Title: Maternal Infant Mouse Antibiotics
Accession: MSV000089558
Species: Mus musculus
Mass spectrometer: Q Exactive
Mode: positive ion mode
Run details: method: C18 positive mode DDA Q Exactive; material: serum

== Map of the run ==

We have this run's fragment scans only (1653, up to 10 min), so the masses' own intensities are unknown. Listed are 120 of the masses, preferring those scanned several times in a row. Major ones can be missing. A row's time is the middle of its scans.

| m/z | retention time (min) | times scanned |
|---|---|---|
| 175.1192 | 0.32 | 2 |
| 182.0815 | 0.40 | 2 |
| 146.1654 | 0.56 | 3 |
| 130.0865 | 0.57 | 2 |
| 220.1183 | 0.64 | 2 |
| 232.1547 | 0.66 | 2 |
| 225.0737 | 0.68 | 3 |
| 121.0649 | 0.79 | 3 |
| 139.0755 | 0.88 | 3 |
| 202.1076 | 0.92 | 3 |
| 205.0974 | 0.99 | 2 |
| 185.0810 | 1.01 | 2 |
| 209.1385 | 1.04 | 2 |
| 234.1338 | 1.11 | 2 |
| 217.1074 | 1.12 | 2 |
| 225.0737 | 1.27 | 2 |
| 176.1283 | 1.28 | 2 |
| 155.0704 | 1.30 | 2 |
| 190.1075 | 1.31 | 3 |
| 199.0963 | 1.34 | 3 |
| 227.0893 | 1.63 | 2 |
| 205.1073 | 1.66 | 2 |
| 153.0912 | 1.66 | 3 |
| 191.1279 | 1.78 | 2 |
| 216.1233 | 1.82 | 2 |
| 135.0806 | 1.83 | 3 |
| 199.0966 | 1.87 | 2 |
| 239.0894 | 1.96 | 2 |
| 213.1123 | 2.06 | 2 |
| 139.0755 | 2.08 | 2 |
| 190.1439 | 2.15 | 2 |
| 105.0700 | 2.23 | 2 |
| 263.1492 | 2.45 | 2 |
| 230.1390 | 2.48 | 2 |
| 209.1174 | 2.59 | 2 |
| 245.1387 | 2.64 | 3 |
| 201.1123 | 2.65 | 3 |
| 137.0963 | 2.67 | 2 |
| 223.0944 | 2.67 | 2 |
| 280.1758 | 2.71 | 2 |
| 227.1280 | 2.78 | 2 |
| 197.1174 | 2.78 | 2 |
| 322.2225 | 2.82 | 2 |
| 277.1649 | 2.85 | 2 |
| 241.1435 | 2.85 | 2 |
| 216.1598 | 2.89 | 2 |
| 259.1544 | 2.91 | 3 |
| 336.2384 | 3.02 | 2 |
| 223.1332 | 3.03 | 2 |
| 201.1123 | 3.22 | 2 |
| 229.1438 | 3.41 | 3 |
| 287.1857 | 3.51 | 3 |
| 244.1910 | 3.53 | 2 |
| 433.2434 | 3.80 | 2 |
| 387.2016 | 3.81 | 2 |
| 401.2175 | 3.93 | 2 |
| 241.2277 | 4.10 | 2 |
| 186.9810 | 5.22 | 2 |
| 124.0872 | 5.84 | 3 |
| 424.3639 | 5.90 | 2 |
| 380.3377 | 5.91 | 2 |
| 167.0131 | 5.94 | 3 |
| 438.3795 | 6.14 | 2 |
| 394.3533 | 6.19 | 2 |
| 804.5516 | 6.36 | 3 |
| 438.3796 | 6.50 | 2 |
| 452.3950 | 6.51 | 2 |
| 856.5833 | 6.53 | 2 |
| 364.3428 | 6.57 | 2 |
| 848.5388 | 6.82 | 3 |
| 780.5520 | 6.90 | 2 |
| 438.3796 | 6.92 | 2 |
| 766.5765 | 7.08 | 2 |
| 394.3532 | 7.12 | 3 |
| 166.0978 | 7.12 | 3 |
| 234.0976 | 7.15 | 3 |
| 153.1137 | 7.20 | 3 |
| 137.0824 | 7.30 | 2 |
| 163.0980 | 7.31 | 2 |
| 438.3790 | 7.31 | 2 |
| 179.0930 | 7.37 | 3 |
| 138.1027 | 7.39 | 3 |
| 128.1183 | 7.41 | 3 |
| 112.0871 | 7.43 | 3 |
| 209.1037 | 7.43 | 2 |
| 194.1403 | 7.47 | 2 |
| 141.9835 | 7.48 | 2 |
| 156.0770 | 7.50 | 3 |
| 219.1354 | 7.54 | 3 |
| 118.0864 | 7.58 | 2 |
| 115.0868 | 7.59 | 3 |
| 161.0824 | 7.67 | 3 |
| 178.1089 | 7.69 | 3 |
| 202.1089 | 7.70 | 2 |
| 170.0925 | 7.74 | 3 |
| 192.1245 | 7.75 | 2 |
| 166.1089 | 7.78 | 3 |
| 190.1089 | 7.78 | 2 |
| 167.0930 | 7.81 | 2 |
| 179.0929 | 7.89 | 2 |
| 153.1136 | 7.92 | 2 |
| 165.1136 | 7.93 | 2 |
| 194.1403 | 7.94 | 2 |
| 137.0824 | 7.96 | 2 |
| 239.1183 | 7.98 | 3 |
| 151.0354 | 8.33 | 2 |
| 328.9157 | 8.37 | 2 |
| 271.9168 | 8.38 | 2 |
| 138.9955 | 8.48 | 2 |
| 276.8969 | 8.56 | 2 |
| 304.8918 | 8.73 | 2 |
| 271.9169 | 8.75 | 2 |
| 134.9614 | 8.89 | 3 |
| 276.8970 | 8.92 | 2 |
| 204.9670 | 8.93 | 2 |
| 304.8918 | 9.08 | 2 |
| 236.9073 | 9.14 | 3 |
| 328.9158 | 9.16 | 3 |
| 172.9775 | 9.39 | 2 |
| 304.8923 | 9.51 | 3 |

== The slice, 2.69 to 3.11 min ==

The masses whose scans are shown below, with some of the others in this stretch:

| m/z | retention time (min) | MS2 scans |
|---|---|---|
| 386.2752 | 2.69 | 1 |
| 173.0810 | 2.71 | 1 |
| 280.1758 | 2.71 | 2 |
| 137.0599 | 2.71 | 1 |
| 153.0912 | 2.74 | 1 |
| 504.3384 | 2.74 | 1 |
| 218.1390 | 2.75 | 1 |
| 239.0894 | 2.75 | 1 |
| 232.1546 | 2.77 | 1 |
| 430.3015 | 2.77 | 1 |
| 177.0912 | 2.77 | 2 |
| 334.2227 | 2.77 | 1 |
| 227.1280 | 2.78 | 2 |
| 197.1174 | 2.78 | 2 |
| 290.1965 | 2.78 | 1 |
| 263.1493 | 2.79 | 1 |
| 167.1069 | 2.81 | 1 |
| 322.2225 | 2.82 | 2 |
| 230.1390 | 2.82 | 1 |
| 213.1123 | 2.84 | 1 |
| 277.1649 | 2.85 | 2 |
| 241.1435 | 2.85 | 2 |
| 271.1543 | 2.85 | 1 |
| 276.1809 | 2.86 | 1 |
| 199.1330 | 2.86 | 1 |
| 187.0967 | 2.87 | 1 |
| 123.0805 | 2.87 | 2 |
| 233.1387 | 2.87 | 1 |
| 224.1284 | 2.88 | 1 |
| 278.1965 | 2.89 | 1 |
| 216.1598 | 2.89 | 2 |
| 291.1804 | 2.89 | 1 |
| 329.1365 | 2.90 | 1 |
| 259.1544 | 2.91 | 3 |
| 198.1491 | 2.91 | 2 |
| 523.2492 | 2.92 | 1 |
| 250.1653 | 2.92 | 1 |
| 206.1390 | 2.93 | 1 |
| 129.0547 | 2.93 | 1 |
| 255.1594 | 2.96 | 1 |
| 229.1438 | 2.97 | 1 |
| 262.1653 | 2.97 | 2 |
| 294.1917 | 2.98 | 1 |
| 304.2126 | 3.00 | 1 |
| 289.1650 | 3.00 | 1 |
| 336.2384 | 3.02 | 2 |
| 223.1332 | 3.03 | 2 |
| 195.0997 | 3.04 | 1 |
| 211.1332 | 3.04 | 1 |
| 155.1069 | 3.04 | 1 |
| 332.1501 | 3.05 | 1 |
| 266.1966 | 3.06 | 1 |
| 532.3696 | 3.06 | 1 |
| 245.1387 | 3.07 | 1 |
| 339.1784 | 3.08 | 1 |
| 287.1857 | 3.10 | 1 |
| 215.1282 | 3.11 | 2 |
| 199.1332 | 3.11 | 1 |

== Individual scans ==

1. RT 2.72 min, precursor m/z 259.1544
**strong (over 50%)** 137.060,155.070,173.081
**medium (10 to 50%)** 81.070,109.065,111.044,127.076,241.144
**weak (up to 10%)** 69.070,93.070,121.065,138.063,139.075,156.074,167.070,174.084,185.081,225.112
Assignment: Ion formula C13H23O5+; adduct and structure open. (p = 0.99).
Peak formulas, by exact mass:
- 69.070: C5H9+
- 81.070: C6H9+
- 109.065: C7H9O+
- 111.044: C6H7O2+
- 121.065: C8H9O+
- 127.076: C7H11O2+
- 137.060: C8H9O2+
- 139.075: C8H11O2+
- 155.070: C8H11O3+
- 173.081: C8H13O4+
- 185.081: C9H13O4+
- 225.112: C12H17O4+
- 241.144: C13H21O4+

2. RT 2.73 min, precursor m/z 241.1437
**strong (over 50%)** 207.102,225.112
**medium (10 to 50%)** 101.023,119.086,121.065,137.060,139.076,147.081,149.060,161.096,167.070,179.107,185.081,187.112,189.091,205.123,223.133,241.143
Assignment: Ion formula C13H21O4+; adduct and structure open. (p = 0.92).
Peak formulas, by exact mass:
- 101.023: C4H5O3+
- 119.086: C9H11+
- 121.065: C8H9O+
- 137.060: C8H9O2+
- 139.076: C8H11O2+
- 147.081: C10H11O+
- 161.096: C11H13O+
- 167.070: C9H11O3+
- 179.107: C11H15O2+
- 185.081: C9H13O4+
- 187.112: C13H15O+
- 189.091: C12H13O2+
- 205.123: C13H17O2+
- 207.102: C12H15O3+
- 223.133: C13H19O3+
- 225.112: C12H17O4+
- 241.143: C13H21O4+ precursor

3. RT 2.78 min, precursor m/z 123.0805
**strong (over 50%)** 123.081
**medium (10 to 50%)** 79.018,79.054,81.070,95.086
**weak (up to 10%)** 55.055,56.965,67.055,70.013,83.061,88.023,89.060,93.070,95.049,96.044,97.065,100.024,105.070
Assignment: Likely formula C8H10O ([M+H]+, ion C8H11O+). (p = 0.85).
Peak formulas, by exact mass:
- 55.055: C4H7+
- 67.055: C5H7+
- 79.018: C5H3O+
- 79.054: C6H7+
- 81.070: C6H9+
- 93.070: C7H9+
- 95.049: C6H7O+
- 95.086: C7H11+
- 97.065: C6H9O+
- 105.070: C8H9+
- 123.081: C8H11O+ precursor

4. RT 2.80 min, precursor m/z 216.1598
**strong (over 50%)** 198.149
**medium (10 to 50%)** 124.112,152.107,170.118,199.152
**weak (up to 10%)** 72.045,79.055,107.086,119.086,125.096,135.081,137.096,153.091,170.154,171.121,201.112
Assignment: Likely formula C11H21NO3 ([M+H]+, ion C11H22NO3+). (p = 0.96).
Peak formulas, by exact mass:
- 107.086: C8H11+
- 124.112: C8H14N+
- 152.107: C9H14NO+
- 170.118: C9H16NO2+
- 170.154: C10H20NO+
- 198.149: C11H20NO2+
Possible structures for C11H21NO3 [M+H]+ (probability):
- 8% 9-(ethylamino)-9-oxononanoic acid, CCNC(=O)CCCCCCCC(=O)O (in silico)
- 4% CN(C)C(=O)CCCCCCCC(=O)O (in silico)
- 88% something else

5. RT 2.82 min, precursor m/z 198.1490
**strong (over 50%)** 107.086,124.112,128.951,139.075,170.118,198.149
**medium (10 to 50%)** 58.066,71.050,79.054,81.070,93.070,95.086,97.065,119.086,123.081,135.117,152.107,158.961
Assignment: Ion formula C11H20NO2+; adduct and structure open. (p = 1.00).
Peak formulas, by exact mass:
- 71.050: C4H7O+
- 79.054: C6H7+
- 81.070: C6H9+
- 93.070: C7H9+
- 95.086: C7H11+
- 97.065: C6H9O+
- 107.086: C8H11+
- 119.086: C9H11+
- 123.081: C8H11O+
- 135.117: C10H15+
- 139.075: C8H11O2+
- 152.107: C9H14NO+
- 170.118: C9H16NO2+
- 198.149: C11H20NO2+ precursor

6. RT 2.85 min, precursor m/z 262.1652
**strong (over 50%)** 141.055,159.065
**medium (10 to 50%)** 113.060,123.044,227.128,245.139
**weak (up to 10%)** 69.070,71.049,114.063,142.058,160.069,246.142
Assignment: Likely formula C12H20O5 ([M+NH4]+, ion C12H24NO5+). (p = 0.99).
Peak formulas, by exact mass:
- 113.060: C6H9O2+
- 123.044: C7H7O2+
- 141.055: C7H9O3+
- 159.065: C7H11O4+
- 227.128: C12H19O4+
- 245.139: C12H21O5+

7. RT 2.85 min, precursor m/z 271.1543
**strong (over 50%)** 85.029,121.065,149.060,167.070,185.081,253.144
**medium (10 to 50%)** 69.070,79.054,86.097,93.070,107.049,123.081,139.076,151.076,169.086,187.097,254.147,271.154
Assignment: Precursor ion composition C14H23O5+; no structure assigned.
Peak formulas, by exact mass:
- 69.070: C5H9+
- 79.054: C6H7+
- 85.029: C4H5O2+
- 93.070: C7H9+
- 107.049: C7H7O+
- 121.065: C8H9O+
- 123.081: C8H11O+
- 139.076: C8H11O2+
- 149.060: C9H9O2+
- 151.076: C9H11O2+
- 167.070: C9H11O3+
- 169.086: C9H13O3+
- 185.081: C9H13O4+
- 187.097: C9H15O4+
- 253.144: C14H21O4+
- 271.154: C14H23O5+ precursor

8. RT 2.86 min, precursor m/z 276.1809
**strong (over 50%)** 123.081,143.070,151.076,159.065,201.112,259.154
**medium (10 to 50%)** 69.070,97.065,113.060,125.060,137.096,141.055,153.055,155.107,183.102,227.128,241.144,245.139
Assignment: Likely formula C13H22O5 ([M+NH4]+, ion C13H26NO5+). (p = 0.98).
Peak formulas, by exact mass:
- 69.070: C5H9+
- 97.065: C6H9O+
- 113.060: C6H9O2+
- 123.081: C8H11O+
- 125.060: C7H9O2+
- 137.096: C9H13O+
- 141.055: C7H9O3+
- 143.070: C7H11O3+
- 151.076: C9H11O2+
- 155.107: C9H15O2+
- 159.065: C7H11O4+
- 183.102: C10H15O3+
- 201.112: C10H17O4+
- 227.128: C12H19O4+
- 241.144: C13H21O4+
- 245.139: C12H21O5+
- 259.154: C13H23O5+

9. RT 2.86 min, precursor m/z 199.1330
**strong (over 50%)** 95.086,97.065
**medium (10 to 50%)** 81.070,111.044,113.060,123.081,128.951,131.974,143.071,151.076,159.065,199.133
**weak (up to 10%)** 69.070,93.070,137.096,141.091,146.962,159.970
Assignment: Likely formula C11H18O3 ([M+H]+, ion C11H19O3+). (p = 0.94).
Peak formulas, by exact mass:
- 69.070: C5H9+
- 81.070: C6H9+
- 93.070: C7H9+
- 95.086: C7H11+
- 97.065: C6H9O+
- 111.044: C6H7O2+
- 113.060: C6H9O2+
- 123.081: C8H11O+
- 137.096: C9H13O+
- 141.091: C8H13O2+
- 143.071: C7H11O3+
- 151.076: C9H11O2+
- 199.133: C11H19O3+ precursor

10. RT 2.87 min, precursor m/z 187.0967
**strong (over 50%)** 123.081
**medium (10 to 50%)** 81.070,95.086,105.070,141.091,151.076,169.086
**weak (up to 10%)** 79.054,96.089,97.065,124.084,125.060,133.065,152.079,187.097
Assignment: Ion formula C9H15O4+; adduct and structure open. (p = 1.00).
Peak formulas, by exact mass:
- 79.054: C6H7+
- 81.070: C6H9+
- 95.086: C7H11+
- 105.070: C8H9+
- 123.081: C8H11O+
- 141.091: C8H13O2+
- 151.076: C9H11O2+
- 169.086: C9H13O3+
- 187.097: C9H15O4+ precursor

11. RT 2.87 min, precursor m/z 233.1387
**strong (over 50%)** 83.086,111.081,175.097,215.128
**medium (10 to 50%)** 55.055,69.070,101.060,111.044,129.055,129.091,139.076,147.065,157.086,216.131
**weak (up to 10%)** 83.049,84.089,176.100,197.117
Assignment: [M+H]+ of C11H20O5; a weak lead is 8-(3-hydroxypropoxy)-8-oxooctanoic acid, O=C(O)CCCCCCC(=O)OCCCO or something close to it. (p = 0.52).
Peak formulas, by exact mass:
- 55.055: C4H7+
- 69.070: C5H9+
- 83.049: C5H7O+
- 83.086: C6H11+
- 101.060: C5H9O2+
- 111.044: C6H7O2+
- 111.081: C7H11O+
- 129.055: C6H9O3+
- 129.091: C7H13O2+
- 139.076: C8H11O2+
- 147.065: C6H11O4+
- 157.086: C8H13O3+
- 175.097: C8H15O4+
- 197.117: C11H17O3+
- 215.128: C11H19O4+
Possible structures for C11H20O5 [M+H]+ (probability):
- 38% 8-(3-hydroxypropoxy)-8-oxooctanoic acid, O=C(O)CCCCCCC(=O)OCCCO
- 4% CC(O)COC(=O)CCCCCCC(=O)O (in silico)
- 58% something else

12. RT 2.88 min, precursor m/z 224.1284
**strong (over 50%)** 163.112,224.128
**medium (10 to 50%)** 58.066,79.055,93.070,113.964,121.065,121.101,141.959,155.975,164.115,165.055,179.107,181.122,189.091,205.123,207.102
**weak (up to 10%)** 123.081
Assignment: Ion formula C12H18NO3+; adduct and structure open. (p = 0.99).
Peak formulas, by exact mass:
- 79.055: C6H7+
- 93.070: C7H9+
- 121.065: C8H9O+
- 121.101: C9H13+
- 123.081: C8H11O+
- 163.112: C11H15O+
- 165.055: C9H9O3+
- 179.107: C11H15O2+
- 181.122: C11H17O2+
- 189.091: C12H13O2+
- 207.102: C12H15O3+
- 224.128: C12H18NO3+ precursor

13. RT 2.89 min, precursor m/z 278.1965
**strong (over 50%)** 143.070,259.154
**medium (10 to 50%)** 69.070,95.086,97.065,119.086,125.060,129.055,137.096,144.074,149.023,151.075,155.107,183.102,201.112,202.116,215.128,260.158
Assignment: Likely formula C13H24O5 ([M+NH4]+, ion C13H28NO5+). (p = 0.92).
Peak formulas, by exact mass:
- 69.070: C5H9+
- 95.086: C7H11+
- 97.065: C6H9O+
- 119.086: C9H11+
- 125.060: C7H9O2+
- 129.055: C6H9O3+
- 137.096: C9H13O+
- 143.070: C7H11O3+
- 151.075: C9H11O2+
- 183.102: C10H15O3+
- 201.112: C10H17O4+
- 215.128: C11H19O4+

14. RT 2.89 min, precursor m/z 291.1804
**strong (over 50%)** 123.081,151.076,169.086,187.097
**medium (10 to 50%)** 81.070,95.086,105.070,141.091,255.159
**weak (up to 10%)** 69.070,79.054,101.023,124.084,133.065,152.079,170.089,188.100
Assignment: Likely formula C14H26O6 ([M+H]+, ion C14H27O6+). (p = 0.99).
Peak formulas, by exact mass:
- 79.054: C6H7+
- 81.070: C6H9+
- 95.086: C7H11+
- 105.070: C8H9+
- 123.081: C8H11O+
- 141.091: C8H13O2+
- 151.076: C9H11O2+
- 187.097: C9H15O4+
- 255.159: C14H23O4+

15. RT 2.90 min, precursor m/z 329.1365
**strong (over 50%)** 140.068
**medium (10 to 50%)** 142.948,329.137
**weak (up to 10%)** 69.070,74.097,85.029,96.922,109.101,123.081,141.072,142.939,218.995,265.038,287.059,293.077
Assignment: Appears at about the same time as scan 14, and the two masses fit one molecule, C14H26O6, as [M+H]+ there and [M+K]+ here. The ion is then C14H26KO6+.

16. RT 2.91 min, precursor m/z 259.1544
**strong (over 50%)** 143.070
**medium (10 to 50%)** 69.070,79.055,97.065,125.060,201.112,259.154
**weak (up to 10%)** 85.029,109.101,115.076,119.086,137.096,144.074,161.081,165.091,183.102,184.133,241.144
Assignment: Appears at about the same time as scan 8, and the two masses fit one molecule, C13H22O5, as [M+NH4]+ there and [M+H]+ here. The ion is then C13H23O5+.
Peak formulas, by exact mass:
- 69.070: C5H9+
- 79.055: C6H7+
- 97.065: C6H9O+
- 115.076: C6H11O2+
- 119.086: C9H11+
- 125.060: C7H9O2+
- 137.096: C9H13O+
- 143.070: C7H11O3+
- 161.081: C7H13O4+
- 165.091: C10H13O2+
- 183.102: C10H15O3+
- 201.112: C10H17O4+
- 241.144: C13H21O4+
- 259.154: C13H23O5+ precursor

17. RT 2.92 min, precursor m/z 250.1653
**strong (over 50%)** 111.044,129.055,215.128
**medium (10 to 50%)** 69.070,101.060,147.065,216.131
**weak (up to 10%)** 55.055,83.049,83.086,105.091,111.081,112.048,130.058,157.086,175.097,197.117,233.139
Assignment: Elutes with scan 11, and the two masses fit one molecule, C11H20O5, as [M+H]+ there and [M+NH4]+ here. From this scan alone: Tentatively neopentyl glycol adipate, CC(C)(CO)COC(=O)CCCCC(=O)O (C11H20O5, [M+NH4]+). (p = 0.64). Class: Hydroxy acids and derivatives.
Peak formulas, by exact mass:
- 55.055: C4H7+
- 69.070: C5H9+
- 83.049: C5H7O+
- 83.086: C6H11+
- 101.060: C5H9O2+
- 105.091: C5H13O2+
- 111.044: C6H7O2+
- 111.081: C7H11O+
- 129.055: C6H9O3+
- 147.065: C6H11O4+
- 157.086: C8H13O3+
- 175.097: C8H15O4+
- 215.128: C11H19O4+
- 233.139: C11H21O5+
Possible structures for C11H20O5 [M+NH4]+ (probability):
- 64% neopentyl glycol adipate, CC(C)(CO)COC(=O)CCCCC(=O)O
- 4% 6-(2-hydroxypentoxy)-6-oxohexanoic acid, CCCC(O)COC(=O)CCCCC(=O)O
- 4% 6-(3-hydroxypentoxy)-6-oxohexanoic acid, CCC(O)CCOC(=O)CCCCC(=O)O
- 3% 6-(5-hydroxypentoxy)-6-oxohexanoic acid, O=C(O)CCCCC(=O)OCCCCCO
- 25% something else

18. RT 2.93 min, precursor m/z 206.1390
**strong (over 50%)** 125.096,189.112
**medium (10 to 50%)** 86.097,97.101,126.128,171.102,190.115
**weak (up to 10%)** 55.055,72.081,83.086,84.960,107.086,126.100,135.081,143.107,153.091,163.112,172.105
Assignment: Ion formula C9H20NO4+; adduct and structure open. (p = 1.00).
Peak formulas, by exact mass:
- 55.055: C4H7+
- 83.086: C6H11+
- 97.101: C7H13+
- 107.086: C8H11+
- 125.096: C8H13O+
- 135.081: C9H11O+
- 143.107: C8H15O2+
- 153.091: C9H13O2+
- 171.102: C9H15O3+
- 189.112: C9H17O4+

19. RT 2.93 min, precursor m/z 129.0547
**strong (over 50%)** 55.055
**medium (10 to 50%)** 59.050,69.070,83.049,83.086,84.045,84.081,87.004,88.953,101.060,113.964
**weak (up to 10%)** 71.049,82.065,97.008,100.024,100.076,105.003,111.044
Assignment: Neutral losses: CO to 101.060, CH2O2 to 83.049, C2H2O3 to 55.055. Low-mass fragments fit 111.044 C6H7O2+, 101.060 C5H9O2+, 84.045 C4H6NO+, 83.049 C5H7O+, 71.049 C4H7O+, 69.070 C5H9+, 59.050 C3H7O+, 55.055 C4H7+.

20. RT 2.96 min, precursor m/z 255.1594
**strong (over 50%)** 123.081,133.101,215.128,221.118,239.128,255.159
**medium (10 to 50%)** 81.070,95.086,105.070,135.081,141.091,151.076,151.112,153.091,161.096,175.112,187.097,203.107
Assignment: Best ion formula, uncertain: C14H23O4+. (p = 0.72).
Peak formulas, by exact mass:
- 81.070: C6H9+
- 95.086: C7H11+
- 105.070: C8H9+
- 123.081: C8H11O+
- 133.101: C10H13+
- 135.081: C9H11O+
- 141.091: C8H13O2+
- 151.076: C9H11O2+
- 151.112: C10H15O+
- 153.091: C9H13O2+
- 161.096: C11H13O+
- 175.112: C12H15O+
- 187.097: C9H15O4+
- 203.107: C13H15O2+
- 215.128: C11H19O4+
- 221.118: C13H17O3+
- 239.128: C13H19O4+
- 255.159: C14H23O4+ precursor

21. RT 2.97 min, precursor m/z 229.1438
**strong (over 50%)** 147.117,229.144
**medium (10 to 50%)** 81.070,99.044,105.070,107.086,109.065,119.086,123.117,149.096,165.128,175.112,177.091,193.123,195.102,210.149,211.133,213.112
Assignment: Likely the lipid FA 12:2;O2 (C12H20O4, [M+H]+). (p = 0.73).
Peak formulas, by exact mass:
- 81.070: C6H9+
- 99.044: C5H7O2+
- 105.070: C8H9+
- 107.086: C8H11+
- 109.065: C7H9O+
- 119.086: C9H11+
- 123.117: C9H15+
- 147.117: C11H15+
- 149.096: C10H13O+
- 165.128: C11H17O+
- 175.112: C12H15O+
- 177.091: C11H13O2+
- 193.123: C12H17O2+
- 195.102: C11H15O3+
- 211.133: C12H19O3+
- 213.112: C11H17O4+
- 229.144: C12H21O4+ precursor

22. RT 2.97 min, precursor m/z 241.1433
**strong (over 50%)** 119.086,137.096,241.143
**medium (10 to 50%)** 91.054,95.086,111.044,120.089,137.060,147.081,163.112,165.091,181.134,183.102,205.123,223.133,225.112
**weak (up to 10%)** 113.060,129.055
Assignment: Likely formula C13H20O4 ([M+H]+, ion C13H21O4+). (p = 0.82).
Peak formulas, by exact mass:
- 91.054: C7H7+
- 95.086: C7H11+
- 111.044: C6H7O2+
- 113.060: C6H9O2+
- 119.086: C9H11+
- 129.055: C6H9O3+
- 137.060: C8H9O2+
- 137.096: C9H13O+
- 147.081: C10H11O+
- 163.112: C11H15O+
- 165.091: C10H13O2+
- 183.102: C10H15O3+
- 205.123: C13H17O2+
- 223.133: C13H19O3+
- 225.112: C12H17O4+
- 241.143: C13H21O4+ precursor

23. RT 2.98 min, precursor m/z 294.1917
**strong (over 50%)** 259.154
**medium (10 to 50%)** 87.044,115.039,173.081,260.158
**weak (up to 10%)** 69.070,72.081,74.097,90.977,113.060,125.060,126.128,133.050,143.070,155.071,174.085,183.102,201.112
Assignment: Best ion formula, uncertain: C13H28NO6+. (p = 0.51).
Peak formulas, by exact mass:
- 69.070: C5H9+
- 87.044: C4H7O2+
- 113.060: C6H9O2+
- 115.039: C5H7O3+
- 126.128: C8H16N+
- 133.050: C5H9O4+
- 155.071: C8H11O3+
- 201.112: C10H17O4+
- 259.154: C13H23O5+

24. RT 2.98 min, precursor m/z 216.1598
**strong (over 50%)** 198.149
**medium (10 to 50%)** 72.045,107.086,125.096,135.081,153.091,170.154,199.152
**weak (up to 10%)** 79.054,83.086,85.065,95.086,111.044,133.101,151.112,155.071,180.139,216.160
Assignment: Likely formula C11H21NO3 ([M+H]+, ion C11H22NO3+). (p = 0.87).
Peak formulas, by exact mass:
- 72.045: C3H6NO+
- 79.054: C6H7+
- 85.065: C5H9O+
- 107.086: C8H11+
- 111.044: C6H7O2+
- 125.096: C8H13O+
- 133.101: C10H13+
- 135.081: C9H11O+
- 151.112: C10H15O+
- 153.091: C9H13O2+
- 170.154: C10H20NO+
- 198.149: C11H20NO2+
- 216.160: C11H22NO3+ precursor
Possible structures for C11H21NO3 [M+H]+ (probability):
- 19% CN(C)C(=O)CCCCCCCC(=O)O (in silico)
- 3% Ala-C8:0, CCCCCCCC(=O)NC(C)C(=O)O
- 78% something else

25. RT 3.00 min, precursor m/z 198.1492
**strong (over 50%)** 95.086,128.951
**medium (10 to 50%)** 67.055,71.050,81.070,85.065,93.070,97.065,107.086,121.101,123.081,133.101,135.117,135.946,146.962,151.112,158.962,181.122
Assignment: Likely formula C11H16O2 ([M+NH4]+, ion C11H20NO2+). (p = 0.85).
Peak formulas, by exact mass:
- 67.055: C5H7+
- 71.050: C4H7O+
- 81.070: C6H9+
- 85.065: C5H9O+
- 93.070: C7H9+
- 95.086: C7H11+
- 97.065: C6H9O+
- 107.086: C8H11+
- 121.101: C9H13+
- 123.081: C8H11O+
- 133.101: C10H13+
- 135.117: C10H15+
- 151.112: C10H15O+
- 181.122: C11H17O2+

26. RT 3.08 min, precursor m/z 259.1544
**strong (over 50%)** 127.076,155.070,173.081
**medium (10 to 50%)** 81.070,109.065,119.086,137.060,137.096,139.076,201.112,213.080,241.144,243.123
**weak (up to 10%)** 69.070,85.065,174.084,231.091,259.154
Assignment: This mass peaks at the same time as that of scan 8, and the two masses fit one molecule, C13H22O5, as [M+NH4]+ there and [M+H]+ here. So this ion is probably C13H23O5+.
Peak formulas, by exact mass:
- 69.070: C5H9+
- 81.070: C6H9+
- 85.065: C5H9O+
- 109.065: C7H9O+
- 119.086: C9H11+
- 127.076: C7H11O2+
- 137.060: C8H9O2+
- 137.096: C9H13O+
- 139.076: C8H11O2+
- 155.070: C8H11O3+
- 173.081: C8H13O4+
- 201.112: C10H17O4+
- 241.144: C13H21O4+
- 243.123: C12H19O5+
- 259.154: C13H23O5+ precursor

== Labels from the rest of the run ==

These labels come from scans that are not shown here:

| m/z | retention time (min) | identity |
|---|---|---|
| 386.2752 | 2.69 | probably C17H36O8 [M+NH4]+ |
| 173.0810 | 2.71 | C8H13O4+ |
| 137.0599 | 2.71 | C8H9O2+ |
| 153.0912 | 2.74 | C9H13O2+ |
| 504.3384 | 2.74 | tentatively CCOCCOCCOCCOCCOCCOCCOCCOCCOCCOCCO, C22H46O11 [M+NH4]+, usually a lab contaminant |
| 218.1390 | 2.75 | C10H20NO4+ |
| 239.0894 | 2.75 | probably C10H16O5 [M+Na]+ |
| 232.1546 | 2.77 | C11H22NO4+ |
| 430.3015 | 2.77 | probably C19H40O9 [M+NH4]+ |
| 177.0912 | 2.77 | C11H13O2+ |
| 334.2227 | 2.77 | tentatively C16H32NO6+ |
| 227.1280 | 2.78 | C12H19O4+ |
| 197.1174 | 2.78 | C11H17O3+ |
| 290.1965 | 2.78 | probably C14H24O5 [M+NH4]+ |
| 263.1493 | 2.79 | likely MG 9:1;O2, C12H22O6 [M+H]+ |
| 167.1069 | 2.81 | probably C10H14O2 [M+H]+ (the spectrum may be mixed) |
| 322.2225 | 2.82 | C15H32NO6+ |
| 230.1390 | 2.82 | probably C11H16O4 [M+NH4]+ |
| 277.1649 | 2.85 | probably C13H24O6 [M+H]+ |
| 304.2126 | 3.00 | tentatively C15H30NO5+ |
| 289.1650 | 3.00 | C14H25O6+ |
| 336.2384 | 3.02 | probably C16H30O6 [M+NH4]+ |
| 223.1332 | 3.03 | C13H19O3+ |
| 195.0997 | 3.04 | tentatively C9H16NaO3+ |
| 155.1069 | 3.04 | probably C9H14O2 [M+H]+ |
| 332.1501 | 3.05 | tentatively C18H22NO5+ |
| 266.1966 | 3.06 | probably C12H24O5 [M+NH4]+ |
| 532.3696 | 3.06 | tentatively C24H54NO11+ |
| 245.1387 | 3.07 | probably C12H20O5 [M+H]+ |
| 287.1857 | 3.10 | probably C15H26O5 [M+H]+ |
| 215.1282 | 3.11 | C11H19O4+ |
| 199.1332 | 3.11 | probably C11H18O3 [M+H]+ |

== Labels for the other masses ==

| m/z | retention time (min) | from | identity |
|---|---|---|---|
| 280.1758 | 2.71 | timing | probably [M+NH4]+ of the molecule that gives 263.1493 (likely MG 9:1;O2) |
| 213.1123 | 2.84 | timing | probably [M+H]+ of the molecule that gives 230.1390 (C11H16O4) |
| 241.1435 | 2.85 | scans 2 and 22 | probably C13H20O4 [M+H]+ |
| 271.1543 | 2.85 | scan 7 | C14H23O5+ |
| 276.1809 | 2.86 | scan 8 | probably C13H22O5 [M+NH4]+ |
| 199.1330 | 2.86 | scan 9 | probably C11H18O3 [M+H]+ |
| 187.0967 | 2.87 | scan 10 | C9H15O4+ |
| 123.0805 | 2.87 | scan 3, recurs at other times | probably C8H10O [M+H]+ (perhaps background, or a peak's tail) |
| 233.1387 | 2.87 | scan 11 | tentatively 8-(3-hydroxypropoxy)-8-oxooctanoic acid or an isomer, C11H20O5 [M+H]+ |
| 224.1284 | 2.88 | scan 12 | C12H18NO3+ |
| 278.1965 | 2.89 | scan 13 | probably C13H24O5 [M+NH4]+ |
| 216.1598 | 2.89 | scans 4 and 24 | probably C11H21NO3 [M+H]+ |
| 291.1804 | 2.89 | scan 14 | probably C14H26O6 [M+H]+ |
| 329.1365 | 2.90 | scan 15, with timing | probably [M+K]+ of the molecule that gives 291.1804 (C14H26O6) |
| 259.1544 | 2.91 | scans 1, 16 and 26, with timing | probably [M+H]+ of the molecule that gives 276.1809 (C13H22O5) |
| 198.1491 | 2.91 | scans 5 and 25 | probably C11H16O2 [M+NH4]+ |
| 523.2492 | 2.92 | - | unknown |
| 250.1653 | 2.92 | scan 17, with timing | tentatively neopentyl glycol adipate, C11H20O5 [M+NH4]+, usually a lab contaminant, though it may just be [M+NH4]+ of the molecule that gives 233.1387 (tentatively 8-(3-hydroxypropoxy)-8-oxooctanoic acid or an isomer) |
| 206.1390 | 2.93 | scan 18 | C9H20NO4+ |
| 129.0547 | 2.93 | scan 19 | unknown |
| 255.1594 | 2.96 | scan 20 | tentatively C14H23O4+ |
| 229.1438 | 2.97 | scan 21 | likely FA 12:2;O2, C12H20O4 [M+H]+ |
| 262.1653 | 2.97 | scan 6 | probably C12H20O5 [M+NH4]+ |
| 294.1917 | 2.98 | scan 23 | tentatively C13H28NO6+ |
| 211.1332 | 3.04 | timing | probably [M+H-H2O]+ of the molecule that gives 229.1438 (likely FA 12:2;O2) |
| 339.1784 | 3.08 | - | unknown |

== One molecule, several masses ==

- At 2.79 min, 2 masses probably come from one molecule, likely MG 9:1;O2 (C12H22O6): 263.1493 [M+H]+ and 280.1758 [M+NH4]+.
- At 2.82 min, 2 masses probably come from one molecule, C11H16O4: 230.1390 [M+NH4]+ and 213.1123 [M+H]+.
- At 2.86 min, 2 masses probably come from one molecule, C13H22O5: 276.1809 [M+NH4]+ and 259.1544 [M+H]+.
- At 2.89 min, 2 masses probably come from one molecule, C14H26O6: 291.1804 [M+H]+ and 329.1365 [M+K]+.
- At 2.97 min, 2 masses probably come from one molecule, likely FA 12:2;O2 (C12H20O4): 229.1438 [M+H]+ and 211.1332 [M+H-H2O]+.